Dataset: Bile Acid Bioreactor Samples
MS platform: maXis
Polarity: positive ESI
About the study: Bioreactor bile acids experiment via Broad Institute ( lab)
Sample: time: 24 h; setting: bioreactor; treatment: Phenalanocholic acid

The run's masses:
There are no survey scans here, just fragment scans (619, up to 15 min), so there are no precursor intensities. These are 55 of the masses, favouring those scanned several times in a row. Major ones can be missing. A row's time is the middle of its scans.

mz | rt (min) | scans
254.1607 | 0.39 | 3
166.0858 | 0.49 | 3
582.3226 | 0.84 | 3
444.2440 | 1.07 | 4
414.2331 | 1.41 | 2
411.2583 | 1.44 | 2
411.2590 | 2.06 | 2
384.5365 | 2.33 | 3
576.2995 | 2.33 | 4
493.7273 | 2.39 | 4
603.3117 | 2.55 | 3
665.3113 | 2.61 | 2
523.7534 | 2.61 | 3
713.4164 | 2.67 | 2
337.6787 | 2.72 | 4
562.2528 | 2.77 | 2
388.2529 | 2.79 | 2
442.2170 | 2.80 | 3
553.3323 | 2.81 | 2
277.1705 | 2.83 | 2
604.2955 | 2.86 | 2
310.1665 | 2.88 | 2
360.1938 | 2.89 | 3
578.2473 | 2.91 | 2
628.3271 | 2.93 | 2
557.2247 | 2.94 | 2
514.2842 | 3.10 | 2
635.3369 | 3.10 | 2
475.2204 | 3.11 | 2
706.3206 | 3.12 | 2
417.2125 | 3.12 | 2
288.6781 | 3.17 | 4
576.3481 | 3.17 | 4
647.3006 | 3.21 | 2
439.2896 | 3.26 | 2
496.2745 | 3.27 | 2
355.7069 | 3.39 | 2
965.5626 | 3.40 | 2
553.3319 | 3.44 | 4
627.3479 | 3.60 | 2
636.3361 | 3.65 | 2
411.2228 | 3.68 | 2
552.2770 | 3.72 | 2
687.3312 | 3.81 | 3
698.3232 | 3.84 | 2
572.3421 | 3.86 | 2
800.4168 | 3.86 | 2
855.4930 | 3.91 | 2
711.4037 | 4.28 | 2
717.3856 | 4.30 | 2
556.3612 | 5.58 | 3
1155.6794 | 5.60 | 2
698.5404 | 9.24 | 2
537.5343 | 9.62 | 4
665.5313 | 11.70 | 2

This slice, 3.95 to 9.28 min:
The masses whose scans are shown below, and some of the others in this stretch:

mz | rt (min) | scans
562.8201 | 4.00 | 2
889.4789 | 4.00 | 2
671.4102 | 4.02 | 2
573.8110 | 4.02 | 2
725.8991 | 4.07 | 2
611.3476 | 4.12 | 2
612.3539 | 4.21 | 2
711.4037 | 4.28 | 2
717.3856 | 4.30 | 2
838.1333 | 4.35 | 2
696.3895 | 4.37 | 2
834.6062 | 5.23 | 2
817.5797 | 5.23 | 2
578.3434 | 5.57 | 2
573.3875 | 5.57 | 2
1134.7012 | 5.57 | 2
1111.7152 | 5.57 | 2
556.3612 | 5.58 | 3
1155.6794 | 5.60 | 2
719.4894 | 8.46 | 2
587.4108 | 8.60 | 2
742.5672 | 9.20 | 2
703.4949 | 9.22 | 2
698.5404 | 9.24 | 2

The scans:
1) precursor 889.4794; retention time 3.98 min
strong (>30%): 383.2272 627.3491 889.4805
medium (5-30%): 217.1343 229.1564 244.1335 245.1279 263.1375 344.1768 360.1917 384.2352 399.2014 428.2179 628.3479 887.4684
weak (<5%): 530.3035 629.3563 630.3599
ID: [M+H]+ of C46H64N8O10; a weak lead is CCC(C)C(NC(=O)C1CCCN1C(=O)CNC(=O)C1CCCN1C(=O)C(Cc1ccccc1)NC(=O)C1CCCN1C(=O)C(Cc1ccc(O)cc1)NC(=O)C(N)C(C)C)C(=O)O or something close to it. Likely class: Carboxylic acids and derivatives.
Fragment ions: m/z 217.1343 C13H17N2O+; m/z 889.4805 precursor
Possible structures for C46H64N8O10 [M+H]+ (probability): 38% CCC(C)C(NC(=O)C1CCCN1C(=O)CNC(=O)C1CCCN1C(=O)C(Cc1ccccc1)NC(=O)C1CCCN1C(=O)C(Cc1ccc(O)cc1)NC(=O)C(N)C(C)C)C(=O)O; 62% not listed

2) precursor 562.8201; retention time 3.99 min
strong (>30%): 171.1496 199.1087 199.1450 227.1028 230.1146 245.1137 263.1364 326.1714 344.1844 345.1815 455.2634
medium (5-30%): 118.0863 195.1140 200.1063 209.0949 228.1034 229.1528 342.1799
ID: Low-mass fragments fit 118.0863 C5H12NO2+. No confident formula. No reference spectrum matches.

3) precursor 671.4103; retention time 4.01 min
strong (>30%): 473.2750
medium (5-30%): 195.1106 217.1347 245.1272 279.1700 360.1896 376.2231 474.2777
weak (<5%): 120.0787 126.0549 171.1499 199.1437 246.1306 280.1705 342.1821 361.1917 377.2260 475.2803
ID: [M+H]+ of C35H54N6O7; a weak lead is CC(C)CC(NC(=O)C(Cc1ccccc1)NC(=O)C1CCCN1C(=O)C1CCCN1C(=O)C(NC(=O)C(N)C(C)C)C(C)C)C(=O)O or something close to it. Likely class: Polypeptides.
Fragment ions: m/z 199.1437 C10H19N2O2+; m/z 217.1347 C13H17N2O+; m/z 279.1700 C15H23N2O3+

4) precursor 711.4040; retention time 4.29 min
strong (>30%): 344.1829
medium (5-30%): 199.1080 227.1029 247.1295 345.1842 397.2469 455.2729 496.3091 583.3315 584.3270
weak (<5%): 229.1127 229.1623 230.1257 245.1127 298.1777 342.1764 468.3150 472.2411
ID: No confident formula. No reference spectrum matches.

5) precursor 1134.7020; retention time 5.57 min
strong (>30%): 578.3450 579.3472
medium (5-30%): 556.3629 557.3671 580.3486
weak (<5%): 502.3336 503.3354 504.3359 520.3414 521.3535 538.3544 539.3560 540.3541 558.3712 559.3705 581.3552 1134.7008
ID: Ion formula probably C66H98N2NaO12+. The selected precursor is its M+1 isotope peak.

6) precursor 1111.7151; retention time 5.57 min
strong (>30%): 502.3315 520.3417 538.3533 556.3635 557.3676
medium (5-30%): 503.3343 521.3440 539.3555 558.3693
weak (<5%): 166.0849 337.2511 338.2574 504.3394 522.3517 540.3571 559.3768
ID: Ion formula C66H99N2O12+; adduct and structure open. Some main peaks are unassigned, so the spectrum may be mixed.

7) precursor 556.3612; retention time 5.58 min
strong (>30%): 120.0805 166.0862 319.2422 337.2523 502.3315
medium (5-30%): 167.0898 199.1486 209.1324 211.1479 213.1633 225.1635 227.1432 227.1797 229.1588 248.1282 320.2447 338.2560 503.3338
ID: Level 2: Phe-CA | C33H49NO6 | [M+H]+ | CC(CCC(=O)NC(Cc1ccccc1)C(=O)O)C1CCC2C3C(O)CC4CC(O)CCC4(C)C3CC(O)C12C.
Fragment ions: m/z 120.0805 C8H10N+ phenylalanine immonium; m/z 166.0862 C9H12NO2+ from *NC(Cc1ccccc1)C(=O)O; m/z 199.1486 C15H19+; m/z 209.1324 C16H17+; m/z 211.1479 C16H19+; m/z 213.1633 C16H21+; m/z 225.1635 C17H21+; m/z 227.1432 C16H19O+; m/z 227.1797 C17H23+; m/z 229.1588 C16H21O+; m/z 248.1282 C14H18NO3+ from *C(C)CCC(=O)NC(Cc1ccccc1)C(=O)O; m/z 319.2422 C24H31+; m/z 337.2523 C24H33O+; m/z 502.3315 C33H44NO3+ (3 H2O lost)

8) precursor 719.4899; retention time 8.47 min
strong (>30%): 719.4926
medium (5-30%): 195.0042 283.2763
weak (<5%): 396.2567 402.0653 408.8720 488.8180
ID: Ion formula probably C36H72NaO12+. A better scan would help confirm this.

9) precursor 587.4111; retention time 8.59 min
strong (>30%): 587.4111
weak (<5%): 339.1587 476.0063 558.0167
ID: Ion formula C30H60NaO9+; adduct and structure open. Another ion of the same compound would help confirm this.

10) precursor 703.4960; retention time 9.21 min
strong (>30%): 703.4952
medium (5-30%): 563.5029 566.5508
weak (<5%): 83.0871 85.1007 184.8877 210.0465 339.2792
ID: Ion formula probably C36H72NaO11+. A better scan would help confirm this.

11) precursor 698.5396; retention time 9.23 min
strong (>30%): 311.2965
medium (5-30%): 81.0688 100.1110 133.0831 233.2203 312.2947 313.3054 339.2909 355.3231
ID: [M+NH4]+ of C36H72O11; a weak lead is CCCCCCCCCCCCCCCCCC(=O)OCCOCCOCCOCCOCCOCCOCCOCCOCCO or something close to it. Likely class: Fatty Acyls.
Fragment ions: m/z 81.0688 C6H9+; m/z 311.2965 C20H39O2+; m/z 339.2909 C21H39O3+

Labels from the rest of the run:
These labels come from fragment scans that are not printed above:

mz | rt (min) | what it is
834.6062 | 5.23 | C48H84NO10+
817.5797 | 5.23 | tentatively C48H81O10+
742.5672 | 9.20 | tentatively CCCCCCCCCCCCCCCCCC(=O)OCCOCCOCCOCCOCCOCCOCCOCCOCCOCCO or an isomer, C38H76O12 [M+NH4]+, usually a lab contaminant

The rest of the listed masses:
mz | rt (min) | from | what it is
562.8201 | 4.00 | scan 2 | unassigned
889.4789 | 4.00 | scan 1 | tentatively CCC(C)C(NC(=O)C1CCCN1C(=O)CNC(=O)C1CCCN1C(=O)C(Cc1ccccc1)NC(=O)C1CCCN1C(=O)C(Cc1ccc(O)cc1)NC(=O)C(N)C(C)C)C(=O)O or an isomer, C46H64N8O10 [M+H]+
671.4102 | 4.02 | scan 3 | tentatively CC(C)CC(NC(=O)C(Cc1ccccc1)NC(=O)C1CCCN1C(=O)C1CCCN1C(=O)C(NC(=O)C(N)C(C)C)C(C)C)C(=O)O or an isomer, C35H54N6O7 [M+H]+
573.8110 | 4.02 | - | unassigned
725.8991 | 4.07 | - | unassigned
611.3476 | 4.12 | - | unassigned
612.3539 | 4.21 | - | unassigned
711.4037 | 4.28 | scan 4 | unassigned
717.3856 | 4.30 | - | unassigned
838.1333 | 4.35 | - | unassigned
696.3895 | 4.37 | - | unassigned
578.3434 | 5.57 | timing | probably [M+Na]+ of the molecule that gives 556.3612 (putatively Phe-CA)
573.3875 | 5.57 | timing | probably [M+NH4]+ of the molecule that gives 556.3612 (putatively Phe-CA)
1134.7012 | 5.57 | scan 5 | perhaps an isotope peak of C66H98N2NaO12+
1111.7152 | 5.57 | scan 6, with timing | probably [2M+H]+ of the molecule that gives 556.3612 (putatively Phe-CA)
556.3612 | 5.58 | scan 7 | putatively Phe-CA, C33H49NO6 [M+H]+
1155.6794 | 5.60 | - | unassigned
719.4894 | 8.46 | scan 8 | tentatively C36H72NaO12+
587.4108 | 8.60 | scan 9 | probably C30H60NaO9+
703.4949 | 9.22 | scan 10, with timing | probably [M+Na]+ of the molecule that gives 698.5404 (C36H72O11), usually a lab contaminant
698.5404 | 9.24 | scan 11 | tentatively CCCCCCCCCCCCCCCCCC(=O)OCCOCCOCCOCCOCCOCCOCCOCCOCCO or an isomer, C36H72O11 [M+NH4]+, usually a lab contaminant

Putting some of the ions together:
- At 5.58 min, 4 masses probably come from one molecule, putatively Phe-CA (C33H49NO6): 556.3612 [M+H]+, 578.3434 [M+Na]+, 573.3875 [M+NH4]+ and 1111.7152 [2M+H]+.
- At 9.24 min, 2 masses probably come from one molecule, tentatively CCCCCCCCCCCCCCCCCC(=O)OCCOCCOCCOCCOCCOCCOCCOCCOCCO or an isomer (C36H72O11), usually a lab contaminant: 698.5404 [M+NH4]+ and 703.4949 [M+Na]+.